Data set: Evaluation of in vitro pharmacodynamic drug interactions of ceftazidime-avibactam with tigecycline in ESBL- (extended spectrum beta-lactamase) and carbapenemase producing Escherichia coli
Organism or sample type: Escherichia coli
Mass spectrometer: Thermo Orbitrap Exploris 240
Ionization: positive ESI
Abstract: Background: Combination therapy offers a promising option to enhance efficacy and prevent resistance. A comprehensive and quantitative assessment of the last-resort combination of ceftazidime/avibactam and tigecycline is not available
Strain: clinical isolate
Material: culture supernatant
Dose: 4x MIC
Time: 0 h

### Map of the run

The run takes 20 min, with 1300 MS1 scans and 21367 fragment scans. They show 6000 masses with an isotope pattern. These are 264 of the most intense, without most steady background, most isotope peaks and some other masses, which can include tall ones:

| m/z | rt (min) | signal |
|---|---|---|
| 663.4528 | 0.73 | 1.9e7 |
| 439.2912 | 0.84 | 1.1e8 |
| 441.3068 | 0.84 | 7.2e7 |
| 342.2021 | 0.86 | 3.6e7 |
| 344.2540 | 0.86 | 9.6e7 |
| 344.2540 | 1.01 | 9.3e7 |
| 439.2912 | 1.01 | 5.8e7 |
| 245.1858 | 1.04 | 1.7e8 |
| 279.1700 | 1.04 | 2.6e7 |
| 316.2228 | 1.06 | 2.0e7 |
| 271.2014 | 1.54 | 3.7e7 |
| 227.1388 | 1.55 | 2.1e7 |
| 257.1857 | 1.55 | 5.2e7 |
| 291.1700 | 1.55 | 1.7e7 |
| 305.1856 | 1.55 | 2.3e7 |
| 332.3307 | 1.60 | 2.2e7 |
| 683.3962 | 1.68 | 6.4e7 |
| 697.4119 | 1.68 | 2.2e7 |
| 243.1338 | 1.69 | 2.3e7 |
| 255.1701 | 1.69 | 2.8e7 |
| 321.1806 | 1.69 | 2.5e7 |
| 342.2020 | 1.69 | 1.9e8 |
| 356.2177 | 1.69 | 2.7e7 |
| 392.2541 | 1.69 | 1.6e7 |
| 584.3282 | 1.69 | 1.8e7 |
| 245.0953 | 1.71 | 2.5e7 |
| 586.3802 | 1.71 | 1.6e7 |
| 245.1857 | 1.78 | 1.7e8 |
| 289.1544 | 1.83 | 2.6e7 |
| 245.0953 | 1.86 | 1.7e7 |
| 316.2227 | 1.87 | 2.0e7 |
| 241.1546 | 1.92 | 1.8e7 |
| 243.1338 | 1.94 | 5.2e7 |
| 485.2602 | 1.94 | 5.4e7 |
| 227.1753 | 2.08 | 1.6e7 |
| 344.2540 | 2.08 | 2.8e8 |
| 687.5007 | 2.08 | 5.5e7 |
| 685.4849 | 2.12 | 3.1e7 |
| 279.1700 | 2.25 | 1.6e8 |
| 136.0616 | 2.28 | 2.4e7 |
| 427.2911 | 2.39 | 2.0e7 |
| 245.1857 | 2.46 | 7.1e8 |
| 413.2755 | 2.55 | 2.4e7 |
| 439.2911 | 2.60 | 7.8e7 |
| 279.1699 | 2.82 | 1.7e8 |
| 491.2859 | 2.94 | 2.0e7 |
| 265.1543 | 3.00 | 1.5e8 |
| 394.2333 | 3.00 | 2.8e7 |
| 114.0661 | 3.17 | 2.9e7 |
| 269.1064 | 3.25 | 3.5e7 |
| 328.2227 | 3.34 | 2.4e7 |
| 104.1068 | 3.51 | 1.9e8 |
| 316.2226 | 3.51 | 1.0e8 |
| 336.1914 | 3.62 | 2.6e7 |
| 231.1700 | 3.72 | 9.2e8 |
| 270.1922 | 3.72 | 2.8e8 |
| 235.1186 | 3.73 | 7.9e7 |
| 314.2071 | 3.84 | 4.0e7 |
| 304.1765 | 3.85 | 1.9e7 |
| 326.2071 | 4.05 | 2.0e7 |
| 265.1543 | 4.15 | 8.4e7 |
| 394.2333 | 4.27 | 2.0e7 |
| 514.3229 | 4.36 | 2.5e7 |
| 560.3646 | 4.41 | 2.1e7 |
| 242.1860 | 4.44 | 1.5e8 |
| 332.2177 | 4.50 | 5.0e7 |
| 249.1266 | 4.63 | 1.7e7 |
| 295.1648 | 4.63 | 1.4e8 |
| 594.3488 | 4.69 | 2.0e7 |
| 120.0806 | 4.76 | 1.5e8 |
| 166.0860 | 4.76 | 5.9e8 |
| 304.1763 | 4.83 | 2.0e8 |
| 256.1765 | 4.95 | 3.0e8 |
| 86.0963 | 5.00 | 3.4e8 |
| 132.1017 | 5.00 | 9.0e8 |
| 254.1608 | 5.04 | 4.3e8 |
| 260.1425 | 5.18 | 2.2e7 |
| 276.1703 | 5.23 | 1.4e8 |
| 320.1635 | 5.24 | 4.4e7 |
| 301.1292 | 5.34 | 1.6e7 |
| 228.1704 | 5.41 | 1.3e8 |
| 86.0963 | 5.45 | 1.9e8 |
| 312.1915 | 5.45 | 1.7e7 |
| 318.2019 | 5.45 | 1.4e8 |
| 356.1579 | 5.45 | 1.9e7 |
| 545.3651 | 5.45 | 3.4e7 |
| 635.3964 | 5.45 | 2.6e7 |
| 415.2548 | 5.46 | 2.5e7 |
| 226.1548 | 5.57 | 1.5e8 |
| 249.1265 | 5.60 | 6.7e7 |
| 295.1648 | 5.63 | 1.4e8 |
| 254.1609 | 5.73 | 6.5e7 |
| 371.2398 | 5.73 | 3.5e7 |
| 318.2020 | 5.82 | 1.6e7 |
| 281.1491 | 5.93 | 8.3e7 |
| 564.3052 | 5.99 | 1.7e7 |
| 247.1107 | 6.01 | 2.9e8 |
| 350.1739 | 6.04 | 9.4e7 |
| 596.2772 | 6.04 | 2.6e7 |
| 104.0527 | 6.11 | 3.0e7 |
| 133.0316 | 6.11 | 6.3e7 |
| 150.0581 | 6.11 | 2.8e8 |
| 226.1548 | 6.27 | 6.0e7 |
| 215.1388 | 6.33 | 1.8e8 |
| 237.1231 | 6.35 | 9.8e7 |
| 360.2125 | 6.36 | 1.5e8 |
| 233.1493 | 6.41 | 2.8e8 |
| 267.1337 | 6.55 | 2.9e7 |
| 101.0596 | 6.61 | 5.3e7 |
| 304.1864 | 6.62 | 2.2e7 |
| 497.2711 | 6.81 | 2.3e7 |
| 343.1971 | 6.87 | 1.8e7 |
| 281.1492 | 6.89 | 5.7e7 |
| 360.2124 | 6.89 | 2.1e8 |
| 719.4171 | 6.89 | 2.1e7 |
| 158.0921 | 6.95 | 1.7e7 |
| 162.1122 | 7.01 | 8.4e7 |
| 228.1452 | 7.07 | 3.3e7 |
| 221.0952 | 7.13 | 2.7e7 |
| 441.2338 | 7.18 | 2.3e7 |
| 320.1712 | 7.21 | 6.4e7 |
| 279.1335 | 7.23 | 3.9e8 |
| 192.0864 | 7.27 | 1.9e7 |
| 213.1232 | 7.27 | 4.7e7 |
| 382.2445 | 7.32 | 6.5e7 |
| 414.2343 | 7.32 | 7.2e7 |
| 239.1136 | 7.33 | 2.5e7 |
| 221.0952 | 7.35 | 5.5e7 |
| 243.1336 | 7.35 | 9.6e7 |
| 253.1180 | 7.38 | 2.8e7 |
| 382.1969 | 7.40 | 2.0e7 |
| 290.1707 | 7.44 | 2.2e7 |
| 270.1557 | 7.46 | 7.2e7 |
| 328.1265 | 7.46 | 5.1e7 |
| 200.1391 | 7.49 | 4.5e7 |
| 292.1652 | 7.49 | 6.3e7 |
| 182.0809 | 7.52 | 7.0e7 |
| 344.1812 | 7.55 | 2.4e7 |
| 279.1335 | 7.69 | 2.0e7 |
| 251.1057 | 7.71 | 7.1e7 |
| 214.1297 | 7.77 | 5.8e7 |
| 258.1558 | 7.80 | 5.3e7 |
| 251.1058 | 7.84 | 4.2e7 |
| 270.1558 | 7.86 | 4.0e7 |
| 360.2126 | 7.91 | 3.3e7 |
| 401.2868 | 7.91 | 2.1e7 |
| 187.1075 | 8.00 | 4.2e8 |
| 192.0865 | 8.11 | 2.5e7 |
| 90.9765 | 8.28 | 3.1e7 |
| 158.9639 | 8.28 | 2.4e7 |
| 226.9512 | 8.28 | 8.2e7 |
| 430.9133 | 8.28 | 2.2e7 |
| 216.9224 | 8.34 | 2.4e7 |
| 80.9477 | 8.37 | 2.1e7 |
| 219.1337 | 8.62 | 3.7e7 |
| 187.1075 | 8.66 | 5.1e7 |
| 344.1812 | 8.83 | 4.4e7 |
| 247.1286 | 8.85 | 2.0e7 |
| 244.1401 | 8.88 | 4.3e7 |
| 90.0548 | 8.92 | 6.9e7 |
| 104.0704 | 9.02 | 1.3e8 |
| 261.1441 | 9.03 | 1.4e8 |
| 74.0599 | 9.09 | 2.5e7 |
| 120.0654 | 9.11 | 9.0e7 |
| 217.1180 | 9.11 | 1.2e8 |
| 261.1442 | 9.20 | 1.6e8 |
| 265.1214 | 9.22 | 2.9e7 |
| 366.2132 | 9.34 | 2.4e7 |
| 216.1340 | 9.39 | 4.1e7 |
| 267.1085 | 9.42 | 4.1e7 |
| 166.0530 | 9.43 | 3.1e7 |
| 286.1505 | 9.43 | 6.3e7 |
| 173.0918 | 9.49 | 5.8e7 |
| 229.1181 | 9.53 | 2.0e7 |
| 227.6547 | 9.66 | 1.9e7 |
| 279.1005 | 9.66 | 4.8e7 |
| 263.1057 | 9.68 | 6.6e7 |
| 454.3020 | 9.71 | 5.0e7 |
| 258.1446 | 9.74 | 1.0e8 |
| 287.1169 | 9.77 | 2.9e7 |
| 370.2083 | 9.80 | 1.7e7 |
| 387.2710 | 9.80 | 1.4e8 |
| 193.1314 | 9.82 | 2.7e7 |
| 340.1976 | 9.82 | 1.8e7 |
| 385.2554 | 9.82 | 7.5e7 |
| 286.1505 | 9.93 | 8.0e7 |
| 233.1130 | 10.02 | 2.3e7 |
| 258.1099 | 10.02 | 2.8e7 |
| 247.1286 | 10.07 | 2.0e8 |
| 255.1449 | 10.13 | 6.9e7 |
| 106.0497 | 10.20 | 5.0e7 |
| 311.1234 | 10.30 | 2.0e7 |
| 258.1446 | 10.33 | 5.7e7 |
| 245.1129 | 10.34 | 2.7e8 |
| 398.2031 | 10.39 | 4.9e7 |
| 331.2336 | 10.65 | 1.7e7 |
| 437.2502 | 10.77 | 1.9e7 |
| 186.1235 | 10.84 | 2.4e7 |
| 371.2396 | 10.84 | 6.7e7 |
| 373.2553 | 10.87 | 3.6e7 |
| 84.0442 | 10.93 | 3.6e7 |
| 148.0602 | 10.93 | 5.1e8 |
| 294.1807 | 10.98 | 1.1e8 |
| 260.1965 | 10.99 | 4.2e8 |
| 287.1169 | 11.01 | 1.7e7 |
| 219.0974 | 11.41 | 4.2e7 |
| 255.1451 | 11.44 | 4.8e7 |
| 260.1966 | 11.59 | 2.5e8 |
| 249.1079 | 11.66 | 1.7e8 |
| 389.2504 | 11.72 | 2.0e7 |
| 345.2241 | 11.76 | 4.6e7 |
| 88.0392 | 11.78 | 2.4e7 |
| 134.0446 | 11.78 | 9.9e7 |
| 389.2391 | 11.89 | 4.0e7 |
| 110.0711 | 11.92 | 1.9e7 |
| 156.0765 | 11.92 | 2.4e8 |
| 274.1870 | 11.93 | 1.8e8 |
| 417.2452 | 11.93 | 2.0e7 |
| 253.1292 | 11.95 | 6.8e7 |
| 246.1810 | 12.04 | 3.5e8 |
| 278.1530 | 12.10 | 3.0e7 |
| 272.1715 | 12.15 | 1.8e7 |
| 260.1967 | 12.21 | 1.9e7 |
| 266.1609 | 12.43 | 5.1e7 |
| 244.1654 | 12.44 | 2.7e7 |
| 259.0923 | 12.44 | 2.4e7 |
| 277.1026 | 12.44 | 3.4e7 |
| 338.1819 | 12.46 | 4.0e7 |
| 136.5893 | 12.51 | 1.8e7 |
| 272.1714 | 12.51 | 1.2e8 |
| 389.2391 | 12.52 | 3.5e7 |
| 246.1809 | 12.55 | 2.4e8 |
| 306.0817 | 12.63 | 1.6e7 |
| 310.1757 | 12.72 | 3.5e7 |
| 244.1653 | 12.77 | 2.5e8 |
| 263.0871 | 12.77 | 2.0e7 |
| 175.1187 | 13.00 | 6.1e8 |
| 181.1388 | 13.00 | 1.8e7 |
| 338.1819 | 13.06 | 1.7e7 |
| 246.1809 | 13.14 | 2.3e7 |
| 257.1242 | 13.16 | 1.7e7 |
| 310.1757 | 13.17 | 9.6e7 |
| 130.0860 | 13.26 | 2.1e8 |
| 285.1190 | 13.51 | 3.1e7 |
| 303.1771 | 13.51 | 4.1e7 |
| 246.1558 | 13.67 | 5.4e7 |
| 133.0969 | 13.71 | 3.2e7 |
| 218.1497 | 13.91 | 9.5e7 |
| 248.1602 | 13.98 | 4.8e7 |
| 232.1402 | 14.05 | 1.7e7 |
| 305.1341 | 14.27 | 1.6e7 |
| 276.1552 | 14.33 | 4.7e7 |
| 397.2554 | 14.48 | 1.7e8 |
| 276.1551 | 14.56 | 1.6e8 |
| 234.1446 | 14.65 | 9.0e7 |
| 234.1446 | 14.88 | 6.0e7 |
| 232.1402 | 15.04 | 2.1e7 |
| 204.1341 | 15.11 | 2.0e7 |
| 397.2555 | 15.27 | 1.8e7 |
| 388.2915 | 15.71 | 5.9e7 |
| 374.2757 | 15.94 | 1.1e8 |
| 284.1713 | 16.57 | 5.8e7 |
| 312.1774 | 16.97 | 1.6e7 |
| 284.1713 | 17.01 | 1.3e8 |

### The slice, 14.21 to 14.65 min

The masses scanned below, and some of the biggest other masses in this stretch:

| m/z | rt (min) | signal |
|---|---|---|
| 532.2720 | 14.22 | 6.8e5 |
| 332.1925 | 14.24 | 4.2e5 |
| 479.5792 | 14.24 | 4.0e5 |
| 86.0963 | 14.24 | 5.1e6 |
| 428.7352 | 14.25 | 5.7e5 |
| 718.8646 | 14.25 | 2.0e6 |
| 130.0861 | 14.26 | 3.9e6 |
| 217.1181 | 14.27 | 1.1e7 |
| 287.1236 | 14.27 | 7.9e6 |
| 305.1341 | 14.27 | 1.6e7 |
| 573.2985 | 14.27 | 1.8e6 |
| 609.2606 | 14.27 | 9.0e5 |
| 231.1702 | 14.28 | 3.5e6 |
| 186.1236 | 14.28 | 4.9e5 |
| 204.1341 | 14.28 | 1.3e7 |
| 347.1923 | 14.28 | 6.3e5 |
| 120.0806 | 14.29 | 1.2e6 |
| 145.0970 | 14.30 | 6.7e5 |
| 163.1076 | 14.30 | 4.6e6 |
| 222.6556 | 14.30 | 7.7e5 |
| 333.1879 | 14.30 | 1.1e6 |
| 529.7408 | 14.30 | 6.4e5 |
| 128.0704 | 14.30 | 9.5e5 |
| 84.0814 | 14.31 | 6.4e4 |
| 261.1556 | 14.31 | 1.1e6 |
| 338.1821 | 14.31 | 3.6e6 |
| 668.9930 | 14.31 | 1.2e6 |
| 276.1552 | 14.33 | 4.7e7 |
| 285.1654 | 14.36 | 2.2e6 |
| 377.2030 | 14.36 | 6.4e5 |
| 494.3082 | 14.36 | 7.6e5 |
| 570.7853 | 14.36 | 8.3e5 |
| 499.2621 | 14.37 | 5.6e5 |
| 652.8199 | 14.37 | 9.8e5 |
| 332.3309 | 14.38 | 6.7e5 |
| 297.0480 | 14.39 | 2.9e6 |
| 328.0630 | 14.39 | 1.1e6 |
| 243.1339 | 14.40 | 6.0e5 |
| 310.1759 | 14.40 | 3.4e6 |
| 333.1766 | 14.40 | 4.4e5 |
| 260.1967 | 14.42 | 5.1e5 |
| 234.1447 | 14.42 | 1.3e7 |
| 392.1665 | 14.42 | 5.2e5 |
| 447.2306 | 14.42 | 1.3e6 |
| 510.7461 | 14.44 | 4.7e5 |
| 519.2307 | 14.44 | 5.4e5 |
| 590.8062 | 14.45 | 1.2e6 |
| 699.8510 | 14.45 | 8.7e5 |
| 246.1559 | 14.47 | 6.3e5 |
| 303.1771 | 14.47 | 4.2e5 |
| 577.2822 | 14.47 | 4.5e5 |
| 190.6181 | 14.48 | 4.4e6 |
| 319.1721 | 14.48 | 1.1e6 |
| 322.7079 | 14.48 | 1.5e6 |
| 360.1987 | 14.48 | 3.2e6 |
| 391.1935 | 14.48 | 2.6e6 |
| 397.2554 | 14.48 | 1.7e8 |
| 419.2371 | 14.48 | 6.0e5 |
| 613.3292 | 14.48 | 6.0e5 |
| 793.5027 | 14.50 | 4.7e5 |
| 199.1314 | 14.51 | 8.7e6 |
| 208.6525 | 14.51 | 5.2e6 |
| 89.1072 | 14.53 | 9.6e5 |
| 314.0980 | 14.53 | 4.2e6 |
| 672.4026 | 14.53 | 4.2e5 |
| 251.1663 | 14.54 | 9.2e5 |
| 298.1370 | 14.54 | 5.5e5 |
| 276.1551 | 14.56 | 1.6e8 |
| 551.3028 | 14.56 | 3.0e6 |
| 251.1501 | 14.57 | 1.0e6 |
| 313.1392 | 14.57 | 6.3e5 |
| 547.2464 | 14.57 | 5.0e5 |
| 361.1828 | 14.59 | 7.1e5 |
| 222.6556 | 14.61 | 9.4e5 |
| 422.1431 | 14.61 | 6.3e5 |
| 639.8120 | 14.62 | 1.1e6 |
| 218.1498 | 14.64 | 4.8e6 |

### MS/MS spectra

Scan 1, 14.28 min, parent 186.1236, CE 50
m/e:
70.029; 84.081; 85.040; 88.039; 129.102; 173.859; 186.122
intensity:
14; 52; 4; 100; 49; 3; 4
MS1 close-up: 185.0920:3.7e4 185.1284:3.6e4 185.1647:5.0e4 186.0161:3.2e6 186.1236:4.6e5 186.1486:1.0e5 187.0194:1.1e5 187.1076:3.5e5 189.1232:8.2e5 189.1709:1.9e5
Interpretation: Composition C8H16N3O2+; not identified further.
Annotated peaks:
  70.029 C3H4NO+
  84.081 C5H10N+
  88.039 C3H6NO2+ (loss of C5H10N2)
  129.102 C6H13N2O+ (loss of C2H3NO)
  186.122 precursor

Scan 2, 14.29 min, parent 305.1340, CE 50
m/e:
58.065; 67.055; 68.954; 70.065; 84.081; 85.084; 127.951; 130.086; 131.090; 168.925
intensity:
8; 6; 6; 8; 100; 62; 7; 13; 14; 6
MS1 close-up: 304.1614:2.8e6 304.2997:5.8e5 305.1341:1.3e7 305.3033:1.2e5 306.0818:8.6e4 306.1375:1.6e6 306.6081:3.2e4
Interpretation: Composition C12H21N2O7+; not identified further. Another ion of the same compound would help confirm this.
Annotated peaks:
  58.065 C3H8N+
  67.055 C5H7+
  70.065 C4H8N+
  84.081 C5H10N+
  130.086 C6H12NO2+

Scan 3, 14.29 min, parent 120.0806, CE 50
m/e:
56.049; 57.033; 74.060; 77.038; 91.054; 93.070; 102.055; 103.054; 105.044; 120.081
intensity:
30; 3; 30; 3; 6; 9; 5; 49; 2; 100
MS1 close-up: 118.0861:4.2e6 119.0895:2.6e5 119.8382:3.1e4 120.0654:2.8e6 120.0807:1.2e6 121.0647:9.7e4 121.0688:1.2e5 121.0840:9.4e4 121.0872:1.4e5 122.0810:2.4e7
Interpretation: Composition C8H10N+; not identified further. Possibly formed in the source.
Annotated peaks:
  56.049 C3H6N+ (loss of C5H4)
  77.038 C6H5+ (loss of C2H5N)
  91.054 C7H7+ (loss of CH3N)
  93.070 C7H9+ (loss of HCN)
  103.054 C8H7+ (loss of NH3)
  120.081 precursor

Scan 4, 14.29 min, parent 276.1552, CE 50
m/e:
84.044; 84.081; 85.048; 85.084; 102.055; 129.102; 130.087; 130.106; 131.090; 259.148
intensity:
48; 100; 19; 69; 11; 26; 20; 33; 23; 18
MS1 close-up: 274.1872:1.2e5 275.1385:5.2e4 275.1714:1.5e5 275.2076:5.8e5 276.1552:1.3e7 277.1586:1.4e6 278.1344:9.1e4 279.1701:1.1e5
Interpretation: C11H22N3O5+; most likely C11H21N3O5 as [M+H]+. No structure assigned. Class: Carboxylic acids and derivatives.
Annotated peaks:
  84.044 C4H6NO+
  84.081 C5H10N+
  102.055 C4H8NO2+
  129.102 C6H13N2O+
  130.087 C6H12NO2+
Possible structures for C11H21N3O5 [M+H]+ (probability):
  H-Glu-Lys-OH, NCCCCC(NC(=O)C(N)CCC(=O)O)C(=O)O, p=23%
  gamma-Glutamyllysine, NCCCCC(NC(=O)CCC(N)C(=O)O)C(=O)O, p=20%
  lysylglutamic acid, NCCCCC(N)C(=O)NC(CCC(=O)O)C(=O)O, p=6%
  something else, p=51%

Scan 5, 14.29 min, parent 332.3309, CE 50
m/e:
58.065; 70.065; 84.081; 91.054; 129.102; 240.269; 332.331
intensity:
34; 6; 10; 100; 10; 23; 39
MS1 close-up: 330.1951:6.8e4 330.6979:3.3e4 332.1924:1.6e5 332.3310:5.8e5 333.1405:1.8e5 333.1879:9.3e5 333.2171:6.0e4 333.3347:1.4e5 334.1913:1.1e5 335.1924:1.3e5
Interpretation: Composition C23H42N+; not identified further. Class: Benzene and substituted derivatives.
Annotated peaks:
  58.065 C3H8N+
  70.065 C4H8N+
  84.081 C5H10N+
  91.054 C7H7+
  240.269 C16H34N+ (loss of C7H8)
  332.331 precursor

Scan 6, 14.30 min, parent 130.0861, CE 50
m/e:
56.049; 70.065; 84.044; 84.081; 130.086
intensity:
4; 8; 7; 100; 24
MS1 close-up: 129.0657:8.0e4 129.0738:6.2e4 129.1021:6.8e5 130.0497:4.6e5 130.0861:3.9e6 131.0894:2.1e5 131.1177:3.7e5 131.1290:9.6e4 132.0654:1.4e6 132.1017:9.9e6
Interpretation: Composition C6H12NO2+; not identified further. Class: Carboxylic acids and derivatives. Possibly formed in the source.
Annotated peaks:
  70.065 C4H8N+ (loss of C2H4O2)
  84.044 C4H6NO+ (loss of C2H6O)
  84.081 C5H10N+ (loss of CH2O2)
  130.086 precursor

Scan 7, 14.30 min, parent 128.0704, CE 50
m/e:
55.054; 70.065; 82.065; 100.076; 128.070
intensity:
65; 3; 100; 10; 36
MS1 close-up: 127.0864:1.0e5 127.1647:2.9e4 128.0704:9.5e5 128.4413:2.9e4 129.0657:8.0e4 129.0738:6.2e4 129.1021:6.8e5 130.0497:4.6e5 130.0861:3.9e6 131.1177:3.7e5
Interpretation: Composition C6H10NO2+; not identified further.
Annotated peaks:
  55.054 C4H7+ (loss of C2H3NO2)
  82.065 C5H8N+ (loss of CH2O2)
  100.076 C5H10NO+ (loss of CO)
  128.070 precursor

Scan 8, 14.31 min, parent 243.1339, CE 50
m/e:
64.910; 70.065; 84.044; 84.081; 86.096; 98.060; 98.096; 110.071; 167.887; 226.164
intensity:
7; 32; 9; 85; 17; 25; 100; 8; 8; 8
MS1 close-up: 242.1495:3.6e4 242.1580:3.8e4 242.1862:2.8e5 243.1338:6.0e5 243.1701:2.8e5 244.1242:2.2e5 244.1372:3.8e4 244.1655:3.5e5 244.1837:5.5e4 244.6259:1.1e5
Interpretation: Composition C11H19N2O4+; not identified further.
Annotated peaks:
  70.065 C4H8N+
  84.044 C4H6NO+
  84.081 C5H10N+
  86.096 C5H12N+
  98.060 C5H8NO+
  98.096 C6H12N+

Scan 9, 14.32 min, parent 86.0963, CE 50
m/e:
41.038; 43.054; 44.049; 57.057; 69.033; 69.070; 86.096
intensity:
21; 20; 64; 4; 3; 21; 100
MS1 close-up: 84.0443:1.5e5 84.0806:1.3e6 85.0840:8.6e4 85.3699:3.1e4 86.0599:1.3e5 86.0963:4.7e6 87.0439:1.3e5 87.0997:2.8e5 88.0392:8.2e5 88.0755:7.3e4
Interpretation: Composition C5H12N+; not identified further.
Annotated peaks:
  41.038 C3H5+ (loss of C2H7N)
  43.054 C3H7+ (loss of C2H5N)
  44.049 C2H6N+ (loss of C3H6)
  69.070 C5H9+ (loss of NH3)
  86.096 precursor

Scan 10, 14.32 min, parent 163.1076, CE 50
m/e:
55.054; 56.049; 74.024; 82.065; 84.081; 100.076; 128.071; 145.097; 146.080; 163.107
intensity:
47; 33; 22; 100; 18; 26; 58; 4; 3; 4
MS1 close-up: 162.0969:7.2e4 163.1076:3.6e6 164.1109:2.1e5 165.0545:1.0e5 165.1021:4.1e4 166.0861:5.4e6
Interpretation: 5-hydroxylysine, C6H14N2O3, [M+H]+, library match (level 2). SMILES C(CC(O)CN)C(N)C(=O)O. Compound class: Organic acids and derivatives > Carboxylic acids and derivatives.
Annotated peaks:
  55.054 C4H7+
  56.049 C3H6N+
  74.024 C2H4NO2+ (loss of C4H11NO)
  82.065 C5H8N+
  84.081 C5H10N+ (loss of CH5NO3)
  100.076 C5H10NO+ (loss of CH5NO2)
  128.071 C6H10NO2+ (loss of H2O + NH3)
  145.097 C6H13N2O2+ (loss of H2O)
  146.080 C6H12NO3+ (loss of NH3)
  163.107 precursor

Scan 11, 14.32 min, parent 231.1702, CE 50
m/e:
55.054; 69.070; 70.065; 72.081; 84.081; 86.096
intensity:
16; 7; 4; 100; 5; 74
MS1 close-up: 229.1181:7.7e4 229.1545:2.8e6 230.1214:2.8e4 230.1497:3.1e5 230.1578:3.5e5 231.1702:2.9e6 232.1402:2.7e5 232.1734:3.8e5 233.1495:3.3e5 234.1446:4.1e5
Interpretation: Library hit: ValylIsoleucine; C11H22N2O3; [M+H]+; CCC(C)C(NC(=O)C(N)C(C)C)C(=O)O. Isomers are not excluded. (Organic acids and derivatives / Carboxylic acids and derivatives).
Annotated peaks:
  55.054 C4H7+
  70.065 C4H8N+
  72.081 C4H10N+
  84.081 C5H10N+
  86.096 C5H12N+

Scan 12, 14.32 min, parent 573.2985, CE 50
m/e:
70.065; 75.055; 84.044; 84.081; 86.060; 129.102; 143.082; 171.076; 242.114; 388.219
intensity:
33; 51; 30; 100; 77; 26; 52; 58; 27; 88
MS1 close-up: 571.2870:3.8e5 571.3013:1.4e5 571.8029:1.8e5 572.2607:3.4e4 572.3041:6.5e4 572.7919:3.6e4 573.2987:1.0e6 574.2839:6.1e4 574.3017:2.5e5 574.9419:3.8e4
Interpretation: C23H41N8O9+; most likely C23H40N8O9 as [M+H]+. No structure assigned. Class: Carboxylic acids and derivatives.
Annotated peaks:
  70.065 C4H8N+
  75.055 C2H7N2O+
  84.044 C4H6NO+
  84.081 C5H10N+
  86.060 C4H8NO+
  129.102 C6H13N2O+
  143.082 C6H11N2O2+
  171.076 C7H11N2O3+
  242.114 C10H16N3O4+
  388.219 C16H30N5O6+
Possible structures for C23H40N8O9 [M+H]+ (probability):
  CC(NC(=O)CNC(=O)C1CC(O)CN1C(=O)C(CCC(N)=O)NC(=O)CN)C(=O)NC(CCCCN)C(=O)O (in silico), p=19%
  something else, p=81%

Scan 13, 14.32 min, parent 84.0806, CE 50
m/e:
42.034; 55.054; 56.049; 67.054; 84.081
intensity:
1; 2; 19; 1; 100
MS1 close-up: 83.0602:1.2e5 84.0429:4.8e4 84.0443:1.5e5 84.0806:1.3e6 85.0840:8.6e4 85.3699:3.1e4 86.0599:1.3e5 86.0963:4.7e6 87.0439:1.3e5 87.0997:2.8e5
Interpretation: Comes out with scan 4, whose fragments include this mass, so it may be a piece broken off in the ion source. From this scan alone: Composition C5H10N+; not identified further. Possibly formed in the source.
Annotated peaks:
  42.034 C2H4N+ (loss of C3H6)
  55.054 C4H7+ (loss of CH3N)
  56.049 C3H6N+ (loss of C2H4)
  67.054 C5H7+ (loss of NH3)
  84.081 precursor

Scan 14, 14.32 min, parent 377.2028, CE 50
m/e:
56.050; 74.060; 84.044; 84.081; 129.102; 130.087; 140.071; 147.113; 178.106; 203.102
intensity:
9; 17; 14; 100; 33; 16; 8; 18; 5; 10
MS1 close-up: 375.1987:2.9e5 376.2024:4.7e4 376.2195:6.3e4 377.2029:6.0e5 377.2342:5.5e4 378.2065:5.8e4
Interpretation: C15H29N4O7+; most likely C15H28N4O7 as [M+H]+. No structure assigned. Class: Polypeptides.
Annotated peaks:
  56.050 C3H6N+
  74.060 C3H8NO+
  84.044 C4H6NO+
  84.081 C5H10N+
  129.102 C6H13N2O+
  130.087 C6H12NO2+
  140.071 C7H10NO2+
  147.113 C6H15N2O2+
  203.102 C8H15N2O4+

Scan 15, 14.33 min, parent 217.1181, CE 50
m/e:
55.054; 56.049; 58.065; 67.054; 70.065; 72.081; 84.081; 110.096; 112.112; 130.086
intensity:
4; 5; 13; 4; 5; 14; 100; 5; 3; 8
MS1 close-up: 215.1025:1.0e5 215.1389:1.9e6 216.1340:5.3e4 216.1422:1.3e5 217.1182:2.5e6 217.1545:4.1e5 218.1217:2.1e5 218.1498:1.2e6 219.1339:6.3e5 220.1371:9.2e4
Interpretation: C9H17N2O4+; most likely C9H16N2O4 as [M+H]+. No structure assigned.
Annotated peaks:
  56.049 C3H6N+
  58.065 C3H8N+
  67.054 C5H7+
  70.065 C4H8N+
  72.081 C4H10N+
  84.081 C5H10N+
  110.096 C7H12N+
  130.086 C6H12NO2+ (loss of C3H5NO2)
Possible structures for C9H16N2O4 [M+H]+ (probability):
  2,5-Bis(acetylamino)pentanoic acid, CC(=O)NCCCC(NC(C)=O)C(=O)O, p=5%
  6-acetamido-2-formamidohexanoic acid, CC(=O)NCCCCC(NC=O)C(=O)O, p=4%
  6-amino-2-(2-oxopropanoylamino)hexanoic acid, CC(=O)C(=O)NC(CCCCN)C(=O)O (in silico), p=3%
  2-acetamido-6-formamidohexanoic acid, CC(=O)NC(CCCCNC=O)C(=O)O (in silico), p=3%
  something else, p=85%

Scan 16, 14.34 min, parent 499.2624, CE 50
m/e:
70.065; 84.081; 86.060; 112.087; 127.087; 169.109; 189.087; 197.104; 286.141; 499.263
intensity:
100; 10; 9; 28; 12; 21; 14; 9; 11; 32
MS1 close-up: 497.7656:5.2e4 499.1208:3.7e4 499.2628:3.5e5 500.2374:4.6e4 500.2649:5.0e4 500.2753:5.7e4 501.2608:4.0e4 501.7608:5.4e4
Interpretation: C20H35N8O7+; most likely C20H34N8O7 as [M+H]+. No structure assigned.
Annotated peaks:
  70.065 C4H8N+
  84.081 C5H10N+
  86.060 C4H8NO+
  112.087 C5H10N3+
  127.087 C6H11N2O+
  169.109 C7H13N4O+
  189.087 C7H13N2O4+
  197.104 C8H13N4O2+
  286.141 C14H22O6+•
  499.263 precursor
Possible structures for C20H34N8O7 [M+H]+ (probability):
  N=C(N)NCCCC(N)C(=O)NCC(=O)N1CCCC1C(=O)N1CC(O)CC1C(=O)NCC(=O)O (in silico), p=15%
  something else, p=85%

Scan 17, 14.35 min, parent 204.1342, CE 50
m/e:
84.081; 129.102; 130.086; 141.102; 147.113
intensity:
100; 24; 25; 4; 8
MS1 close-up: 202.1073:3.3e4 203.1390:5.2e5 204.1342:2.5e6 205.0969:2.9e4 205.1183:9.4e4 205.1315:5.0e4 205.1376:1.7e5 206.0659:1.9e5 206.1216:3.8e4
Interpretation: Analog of N2-Formyl Lysine (NCCCCC(N=CO)C(=O)O); mass difference +29.0265, +CH3N. Likely C8H17N3O3, observed as [M+H]+.
Annotated peaks:
  84.081 C5H10N+
  129.102 C6H13N2O+ (loss of C2H5NO2)
  130.086 C6H12NO2+ (loss of C2H6N2O)
  141.102 C7H13N2O+ (loss of CH5NO2)
  147.113 C6H15N2O2+ (loss of C2H3NO)

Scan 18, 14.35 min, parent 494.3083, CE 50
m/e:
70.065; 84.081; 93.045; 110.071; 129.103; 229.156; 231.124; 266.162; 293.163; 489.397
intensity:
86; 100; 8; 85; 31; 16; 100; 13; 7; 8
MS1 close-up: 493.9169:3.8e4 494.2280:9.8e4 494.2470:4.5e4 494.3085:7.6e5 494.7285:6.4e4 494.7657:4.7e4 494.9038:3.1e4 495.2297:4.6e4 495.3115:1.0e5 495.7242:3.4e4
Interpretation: C23H40N7O5+; most likely C23H39N7O5 as [M+H]+. No structure assigned. Class: Polypeptides.
Annotated peaks:
  70.065 C4H8N+
  84.081 C5H10N+
  93.045 C5H5N2+
  110.071 C5H8N3+
  129.103 C6H13N2O+
  231.124 C12H15N4O+
  266.162 C14H22N2O3+•
Possible structures for C23H39N7O5 [M+H]+ (probability):
  CCC(C)C(NC(=O)C1CCCN1C(=O)C(Cc1cnc[nH]1)NC(=O)C(N)CCCCN)C(=O)O (in silico), p=6%
  CC(C)CC(NC(=O)C1CCCN1C(=O)C(Cc1cnc[nH]1)NC(=O)C(N)CCCCN)C(=O)O (in silico), p=6%
  something else, p=88%

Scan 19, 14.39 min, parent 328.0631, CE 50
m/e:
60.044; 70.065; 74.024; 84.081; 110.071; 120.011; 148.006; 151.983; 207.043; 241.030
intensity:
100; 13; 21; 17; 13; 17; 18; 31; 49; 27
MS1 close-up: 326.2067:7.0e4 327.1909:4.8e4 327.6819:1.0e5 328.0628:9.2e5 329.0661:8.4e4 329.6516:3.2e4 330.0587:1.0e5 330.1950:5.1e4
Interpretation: C9H18N3O6S2+; most likely C9H17N3O6S2 as [M+H]+. No structure assigned. Class: Carboxylic acids and derivatives.
Annotated peaks:
  60.044 C2H6NO+
  70.065 C4H8N+
  74.024 C2H4NO2+
  84.081 C5H10N+
  110.071 C5H8N3+
  120.011 C3H6NO2S+
  148.006 C4H6NO3S+
  151.983 C3H6NO2S2+
  207.043 C6H11N2O4S+
Possible structures for C9H17N3O6S2 [M+H]+ (probability):
  NC(CSSCC(NC(=O)C(N)CO)C(=O)O)C(=O)O (in silico), p=16%
  NC(CSSC(C(=O)C(N)CO)C(N)C(=O)O)C(=O)O, p=4%
  NC(CSSCC(N)C(=O)NC(CO)C(=O)O)C(=O)O (in silico), p=3%
  something else, p=77%

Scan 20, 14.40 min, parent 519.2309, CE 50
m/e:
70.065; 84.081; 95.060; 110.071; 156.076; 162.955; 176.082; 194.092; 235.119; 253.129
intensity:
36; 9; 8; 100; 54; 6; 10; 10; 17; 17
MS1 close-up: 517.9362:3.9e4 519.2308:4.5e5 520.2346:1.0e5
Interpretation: Composition C22H31N8O7+; not identified further.
Annotated peaks:
  70.065 C4H8N+
  84.081 C5H10N+
  95.060 C5H7N2+
  110.071 C5H8N3+
  156.076 C6H10N3O2+
  176.082 C9H10N3O+
  194.092 C9H12N3O2+
  235.119 C11H15N4O2+
  253.129 C11H17N4O3+

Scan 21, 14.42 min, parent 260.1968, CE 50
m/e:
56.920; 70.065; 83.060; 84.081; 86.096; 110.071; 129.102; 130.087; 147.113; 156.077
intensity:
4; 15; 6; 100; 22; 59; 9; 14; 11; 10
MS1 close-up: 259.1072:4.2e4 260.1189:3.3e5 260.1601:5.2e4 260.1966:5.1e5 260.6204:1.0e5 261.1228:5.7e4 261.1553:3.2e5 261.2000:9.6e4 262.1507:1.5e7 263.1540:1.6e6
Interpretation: Composition C12H26N3O3+; not identified further. Class: Carboxylic acids and derivatives. Possibly formed in the source.
Annotated peaks:
  70.065 C4H8N+
  83.060 C4H7N2+
  84.081 C5H10N+
  86.096 C5H12N+
  110.071 C5H8N3+
  129.102 C6H13N2O+
  130.087 C6H12NO2+
  147.113 C6H15N2O2+

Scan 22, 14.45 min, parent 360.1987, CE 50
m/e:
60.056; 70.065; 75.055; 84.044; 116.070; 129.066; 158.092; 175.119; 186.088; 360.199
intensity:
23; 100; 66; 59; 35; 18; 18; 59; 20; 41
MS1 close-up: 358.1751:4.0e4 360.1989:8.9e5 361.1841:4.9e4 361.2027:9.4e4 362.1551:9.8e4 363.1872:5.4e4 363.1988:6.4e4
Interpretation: C13H26N7O5+; most likely C13H25N7O5 as [M+H]+. No structure assigned.
Annotated peaks:
  70.065 C4H8N+
  75.055 C2H7N2O+
  84.044 C4H6NO+
  116.070 C5H10NO2+
  129.066 C5H9N2O2+
  158.092 C6H12N3O2+
  175.119 C6H15N4O2+
  360.199 precursor
Possible structures for C13H25N7O5 [M+H]+ (probability):
  Gly-Gln-Arg, NCC(=O)NC(CCC(N)=O)C(=O)NC(CCCN=C(N)N)C(=O)O, p=46%
  something else, p=54%

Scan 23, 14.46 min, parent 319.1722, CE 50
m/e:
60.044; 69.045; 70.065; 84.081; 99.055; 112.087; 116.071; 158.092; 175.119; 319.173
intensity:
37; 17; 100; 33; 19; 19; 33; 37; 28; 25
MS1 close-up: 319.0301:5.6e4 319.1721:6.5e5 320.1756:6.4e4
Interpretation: C11H23N6O5+; most likely C11H22N6O5 as [M+H]+. No structure assigned. Class: Polypeptides.
Annotated peaks:
  60.044 C2H6NO+
  69.045 C3H5N2+
  70.065 C4H8N+
  84.081 C5H10N+
  99.055 C4H7N2O+
  112.087 C5H10N3+
  116.071 C5H10NO2+
  158.092 C6H12N3O2+
  175.119 C6H15N4O2+
  319.173 precursor
Possible structures for C11H22N6O5 [M+H]+ (probability):
  Gly-Ser-Arg, NCC(=O)NC(CO)C(=O)NC(CCCN=C(N)N)C(=O)O, p=36%
  something else, p=64%

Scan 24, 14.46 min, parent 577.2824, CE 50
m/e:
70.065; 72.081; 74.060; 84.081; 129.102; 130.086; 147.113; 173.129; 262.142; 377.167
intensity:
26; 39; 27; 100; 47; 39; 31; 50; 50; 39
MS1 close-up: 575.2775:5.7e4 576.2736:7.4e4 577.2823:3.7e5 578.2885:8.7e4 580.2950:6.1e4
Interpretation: C23H41N6O11+; most likely C23H40N6O11 as [M+H]+. No structure assigned. Class: Carboxylic acids and derivatives.
Annotated peaks:
  70.065 C4H8N+
  72.081 C4H10N+
  74.060 C3H8NO+
  84.081 C5H10N+
  129.102 C6H13N2O+
  130.086 C6H12NO2+
  147.113 C6H15N2O2+
  173.129 C8H17N2O2+
  377.167 C14H25N4O8+
Possible structures for C23H40N6O11 [M+H]+ (probability):
  CC(C)C(NC(=O)C(N)C(C)O)C(=O)NC(CC(=O)O)C(=O)NC(CC(=O)O)C(=O)NC(CCCCN)C(=O)O (in silico), p=16%
  something else, p=84%

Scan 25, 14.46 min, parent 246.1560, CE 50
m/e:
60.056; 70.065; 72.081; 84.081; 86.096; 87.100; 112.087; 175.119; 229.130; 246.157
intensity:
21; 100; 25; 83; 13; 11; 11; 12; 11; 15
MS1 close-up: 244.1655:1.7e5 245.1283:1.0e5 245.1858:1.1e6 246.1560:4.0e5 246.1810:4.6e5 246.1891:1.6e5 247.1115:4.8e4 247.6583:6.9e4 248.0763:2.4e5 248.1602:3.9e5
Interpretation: C9H20N5O3+; most likely C9H19N5O3 as [M+H]+. No structure assigned. Class: Carboxylic acids and derivatives.
Annotated peaks:
  70.065 C4H8N+
  72.081 C4H10N+
  84.081 C5H10N+
  86.096 C5H12N+
  112.087 C5H10N3+
  175.119 C6H15N4O2+ (loss of C3H5NO)
  229.130 C9H17N4O3+ (loss of NH3)
  246.157 precursor
Possible structures for C9H19N5O3 [M+H]+ (probability):
  Arginylalanine, CC(NC(=O)C(N)CCCNC(=N)N)C(=O)O, p=11%
  something else, p=89%

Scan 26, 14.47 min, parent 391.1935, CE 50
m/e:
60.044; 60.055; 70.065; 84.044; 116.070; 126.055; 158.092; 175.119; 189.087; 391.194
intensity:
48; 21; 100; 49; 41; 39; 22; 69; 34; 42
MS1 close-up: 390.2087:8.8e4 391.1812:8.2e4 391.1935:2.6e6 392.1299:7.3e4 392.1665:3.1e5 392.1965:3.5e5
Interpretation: C14H27N6O7+; most likely C14H26N6O7 as [M+H]+. No structure assigned.
Annotated peaks:
  60.044 C2H6NO+
  70.065 C4H8N+
  84.044 C4H6NO+
  116.070 C5H10NO2+
  126.055 C6H8NO2+
  158.092 C6H12N3O2+
  175.119 C6H15N4O2+
  189.087 C7H13N2O4+
  391.194 precursor
Possible structures for C14H26N6O7 [M+H]+ (probability):
  Ser-Glu-Arg, NC(N)=NCCCC(NC(=O)C(CCC(=O)O)NC(=O)C(N)CO)C(=O)O, p=48%
  Glu-Ser-Arg, NC(N)=NCCCC(NC(=O)C(CO)NC(=O)C(N)CCC(=O)O)C(=O)O, p=4%
  something else, p=48%

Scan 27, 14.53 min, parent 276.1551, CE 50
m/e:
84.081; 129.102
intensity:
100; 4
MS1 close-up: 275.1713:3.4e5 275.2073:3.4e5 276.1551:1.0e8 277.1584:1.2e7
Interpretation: Composition C11H22N3O5+; not identified further. Class: Carboxylic acids and derivatives.
Annotated peaks:
  84.081 C5H10N+
  129.102 C6H13N2O+

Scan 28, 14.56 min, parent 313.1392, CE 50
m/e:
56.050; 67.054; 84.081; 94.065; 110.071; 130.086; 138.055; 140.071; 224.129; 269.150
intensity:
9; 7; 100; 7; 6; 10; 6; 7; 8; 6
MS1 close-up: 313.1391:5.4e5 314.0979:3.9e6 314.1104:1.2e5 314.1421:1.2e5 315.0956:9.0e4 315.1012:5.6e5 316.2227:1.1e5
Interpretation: Composition C14H21N2O6+; not identified further. Class: Carboxylic acids and derivatives.
Annotated peaks:
  56.050 C3H6N+
  67.054 C5H7+
  84.081 C5H10N+
  94.065 C6H8N+
  130.086 C6H12NO2+
  138.055 C7H8NO2+
  140.071 C7H10NO2+
  224.129 C12H18NO3+ (loss of C2H3NO3)
  269.150 C13H21N2O4+ (loss of CO2)

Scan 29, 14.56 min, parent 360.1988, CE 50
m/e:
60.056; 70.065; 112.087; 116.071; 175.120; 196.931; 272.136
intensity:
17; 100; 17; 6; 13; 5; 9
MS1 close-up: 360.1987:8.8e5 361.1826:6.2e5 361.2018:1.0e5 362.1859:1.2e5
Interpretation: C13H26N7O5+; most likely C13H25N7O5 as [M+H]+. No structure assigned.
Annotated peaks:
  70.065 C4H8N+
  112.087 C5H10N3+
  116.071 C5H10NO2+

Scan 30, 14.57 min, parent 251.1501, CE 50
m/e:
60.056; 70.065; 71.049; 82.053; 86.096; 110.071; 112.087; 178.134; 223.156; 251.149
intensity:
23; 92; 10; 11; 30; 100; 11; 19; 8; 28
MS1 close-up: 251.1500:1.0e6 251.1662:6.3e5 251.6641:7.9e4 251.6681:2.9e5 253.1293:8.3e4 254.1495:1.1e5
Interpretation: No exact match. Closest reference: Cyclo(his-pro), O=C1NC(Cc2cnc[nH]2)C(=O)N2CCCC12 ([M+H]+ 235.1190), shifted by +16.0313 (+CH4). Likely C12H18N4O2, observed as [M+H]+. The scaffold is a hypothesis.
Annotated peaks:
  70.065 C4H8N+
  86.096 C5H12N+
  110.071 C5H8N3+
  178.134 C10H16N3+ (loss of C2H3NO2)
  251.149 precursor

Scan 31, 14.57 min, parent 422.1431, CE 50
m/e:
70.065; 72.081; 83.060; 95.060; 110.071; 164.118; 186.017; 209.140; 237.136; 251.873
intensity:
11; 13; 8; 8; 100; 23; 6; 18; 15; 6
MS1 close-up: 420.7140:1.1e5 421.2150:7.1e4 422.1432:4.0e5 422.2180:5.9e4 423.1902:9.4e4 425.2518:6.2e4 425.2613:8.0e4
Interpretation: C14H25N5O8P+; most likely C14H24N5O8P as [M+H]+. No structure assigned. Class: Carboxylic acids and derivatives.
Annotated peaks:
  70.065 C4H8N+
  72.081 C4H10N+
  83.060 C4H7N2+
  95.060 C5H7N2+
  110.071 C5H8N3+
  164.118 C9H14N3+
  209.140 C10H17N4O+
  237.136 C9H22N2O3P+
Possible structures for C14H24N5O8P [M+H]+ (probability):
  CC(C)C(NC(=O)C(N)Cc1cnc[nH]1)C(=O)NC(COP(=O)(O)O)C(=O)O (in silico), p=20%
  something else, p=80%

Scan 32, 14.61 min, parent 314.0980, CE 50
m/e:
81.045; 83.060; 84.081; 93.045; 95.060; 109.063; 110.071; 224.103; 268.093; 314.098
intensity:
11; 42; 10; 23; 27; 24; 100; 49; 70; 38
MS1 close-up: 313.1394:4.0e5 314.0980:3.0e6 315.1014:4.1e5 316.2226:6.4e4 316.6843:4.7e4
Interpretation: C12H16N3O7+; most likely C12H15N3O7 as [M+H]+. No structure assigned. Class: Carboxylic acids and derivatives.
Annotated peaks:
  81.045 C4H5N2+
  83.060 C4H7N2+
  84.081 C5H10N+
  93.045 C5H5N2+
  95.060 C5H7N2+
  109.063 C5H7N3+•
  110.071 C5H8N3+
  224.103 C10H14N3O3+ (loss of C2H2O4)
  268.093 C11H14N3O5+ (loss of CH2O2)
  314.098 precursor

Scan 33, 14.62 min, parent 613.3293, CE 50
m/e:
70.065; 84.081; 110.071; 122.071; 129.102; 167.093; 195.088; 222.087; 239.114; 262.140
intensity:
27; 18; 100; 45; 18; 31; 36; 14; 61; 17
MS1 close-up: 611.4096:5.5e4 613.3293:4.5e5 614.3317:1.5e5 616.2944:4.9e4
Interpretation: Composition C26H45N8O9+; not identified further. Class: Polypeptides.
Annotated peaks:
  70.065 C4H8N+
  84.081 C5H10N+
  110.071 C5H8N3+
  122.071 C6H8N3+
  129.102 C6H13N2O+
  167.093 C7H11N4O+
  195.088 C8H11N4O2+
  222.087 C10H12N3O3+
  239.114 C10H15N4O3+

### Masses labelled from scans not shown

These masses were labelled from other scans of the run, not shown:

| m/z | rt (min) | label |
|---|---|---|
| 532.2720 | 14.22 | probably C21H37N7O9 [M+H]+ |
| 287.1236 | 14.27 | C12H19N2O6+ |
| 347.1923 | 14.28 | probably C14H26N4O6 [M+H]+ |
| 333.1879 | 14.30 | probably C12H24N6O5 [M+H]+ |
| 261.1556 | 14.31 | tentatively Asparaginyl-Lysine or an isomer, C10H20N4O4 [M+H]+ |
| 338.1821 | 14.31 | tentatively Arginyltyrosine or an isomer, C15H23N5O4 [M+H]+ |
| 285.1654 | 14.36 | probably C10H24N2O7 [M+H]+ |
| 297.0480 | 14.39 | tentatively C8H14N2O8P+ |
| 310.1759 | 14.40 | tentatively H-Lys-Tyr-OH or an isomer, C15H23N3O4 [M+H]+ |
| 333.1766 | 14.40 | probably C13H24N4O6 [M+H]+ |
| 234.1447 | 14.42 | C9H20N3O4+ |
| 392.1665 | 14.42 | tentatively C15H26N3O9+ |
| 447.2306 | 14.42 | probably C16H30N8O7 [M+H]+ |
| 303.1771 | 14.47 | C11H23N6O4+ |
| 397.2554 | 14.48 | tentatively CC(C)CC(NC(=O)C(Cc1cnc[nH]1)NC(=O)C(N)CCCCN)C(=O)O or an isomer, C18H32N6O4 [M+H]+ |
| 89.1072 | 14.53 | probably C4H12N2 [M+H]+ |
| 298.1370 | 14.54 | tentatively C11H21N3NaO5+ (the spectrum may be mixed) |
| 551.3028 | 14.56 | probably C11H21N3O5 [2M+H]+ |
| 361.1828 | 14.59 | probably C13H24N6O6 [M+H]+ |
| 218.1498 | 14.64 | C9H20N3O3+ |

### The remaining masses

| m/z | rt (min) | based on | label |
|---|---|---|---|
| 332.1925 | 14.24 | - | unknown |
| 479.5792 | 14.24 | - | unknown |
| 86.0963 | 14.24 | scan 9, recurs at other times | C5H12N+ (perhaps background, or a peak's tail) |
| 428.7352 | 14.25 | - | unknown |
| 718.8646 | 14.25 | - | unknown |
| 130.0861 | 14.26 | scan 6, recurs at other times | C6H12NO2+ (perhaps background, or a peak's tail) |
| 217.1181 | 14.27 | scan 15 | probably C9H16N2O4 [M+H]+ |
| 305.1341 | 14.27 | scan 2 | probably C12H21N2O7+ |
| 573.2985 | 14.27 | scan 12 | probably C23H40N8O9 [M+H]+ |
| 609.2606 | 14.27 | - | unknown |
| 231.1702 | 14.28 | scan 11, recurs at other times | putatively ValylIsoleucine or an isomer, C11H22N2O3 [M+H]+ (perhaps background, or a peak's tail) |
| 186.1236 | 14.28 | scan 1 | C8H16N3O2+ |
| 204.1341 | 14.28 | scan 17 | probably C8H17N3O3 [M+H]+ |
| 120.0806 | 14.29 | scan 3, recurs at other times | C8H10N+ (perhaps background, or a peak's tail) |
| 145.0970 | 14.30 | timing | probably [M+H-H2O]+ of the molecule that gives 163.1076 (putatively 5-hydroxylysine) |
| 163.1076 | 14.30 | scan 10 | putatively 5-hydroxylysine, C6H14N2O3 [M+H]+ |
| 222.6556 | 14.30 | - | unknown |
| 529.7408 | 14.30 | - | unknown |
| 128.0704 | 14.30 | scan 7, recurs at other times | C6H10NO2+ (perhaps background, or a peak's tail) |
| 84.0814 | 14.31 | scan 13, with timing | C5H10N+, probably an in-source fragment of the molecule that gives 276.1552 (C11H21N3O5) |
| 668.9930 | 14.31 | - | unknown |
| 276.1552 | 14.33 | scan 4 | probably C11H21N3O5 [M+H]+ |
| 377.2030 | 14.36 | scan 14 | probably C15H28N4O7 [M+H]+ |
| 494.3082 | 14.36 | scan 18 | probably C23H39N7O5 [M+H]+ |
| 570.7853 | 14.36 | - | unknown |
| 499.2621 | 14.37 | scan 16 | probably C20H34N8O7 [M+H]+ |
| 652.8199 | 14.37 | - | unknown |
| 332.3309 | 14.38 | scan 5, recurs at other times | C23H42N+ (perhaps background, or a peak's tail) |
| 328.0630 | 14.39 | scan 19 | probably C9H17N3O6S2 [M+H]+ |
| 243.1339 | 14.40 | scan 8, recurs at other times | C11H19N2O4+ (perhaps background, or a peak's tail) |
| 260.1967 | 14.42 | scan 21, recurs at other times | C12H26N3O3+ (perhaps background, or a peak's tail) |
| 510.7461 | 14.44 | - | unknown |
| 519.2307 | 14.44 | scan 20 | C22H31N8O7+ |
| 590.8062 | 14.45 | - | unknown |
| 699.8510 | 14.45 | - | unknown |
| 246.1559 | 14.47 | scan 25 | probably C9H19N5O3 [M+H]+ |
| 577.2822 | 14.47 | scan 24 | probably C23H40N6O11 [M+H]+ |
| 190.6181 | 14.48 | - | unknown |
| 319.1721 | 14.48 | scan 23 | probably C11H22N6O5 [M+H]+ |
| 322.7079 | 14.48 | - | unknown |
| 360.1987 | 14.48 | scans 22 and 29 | probably C13H25N7O5 [M+H]+ |
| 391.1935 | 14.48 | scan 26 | probably C14H26N6O7 [M+H]+ |
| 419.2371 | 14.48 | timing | probably [M+Na]+ of the molecule that gives 397.2554 (C18H32N6O4) |
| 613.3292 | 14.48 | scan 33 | C26H45N8O9+ |
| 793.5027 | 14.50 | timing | probably [2M+H]+ of the molecule that gives 397.2554 (C18H32N6O4) |
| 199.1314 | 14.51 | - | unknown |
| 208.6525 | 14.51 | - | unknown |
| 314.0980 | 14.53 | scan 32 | probably C12H15N3O7 [M+H]+ |
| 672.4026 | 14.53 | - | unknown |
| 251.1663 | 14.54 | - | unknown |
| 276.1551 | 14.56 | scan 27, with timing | probably [M+H]+ of the molecule that gives 551.3028 (C11H21N3O5) |
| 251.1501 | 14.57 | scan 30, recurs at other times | probably C12H18N4O2 [M+H]+ (perhaps background, or a peak's tail) |
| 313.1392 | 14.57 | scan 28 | C14H21N2O6+ |
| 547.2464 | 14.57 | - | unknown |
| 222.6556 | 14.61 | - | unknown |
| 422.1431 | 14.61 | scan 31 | probably C14H24N5O8P [M+H]+ |
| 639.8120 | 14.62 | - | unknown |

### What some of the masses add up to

- At 14.30 min, 2 masses probably come from one molecule, putatively 5-hydroxylysine (C6H14N2O3): 163.1076 [M+H]+ and 145.0970 [M+H-H2O]+.
- At 14.33 min, 2 masses probably come from one molecule, C11H21N3O5: 276.1552 [M+H]+ and 84.0814 fragment.
- At 14.48 min, 3 masses probably come from one molecule, tentatively CC(C)CC(NC(=O)C(Cc1cnc[nH]1)NC(=O)C(N)CCCCN)C(=O)O or an isomer (C18H32N6O4): 397.2554 [M+H]+, 419.2371 [M+Na]+ and 793.5027 [2M+H]+.
- At 14.56 min, 2 masses probably come from one molecule, C11H21N3O5: 551.3028 [2M+H]+ and 276.1551 [M+H]+.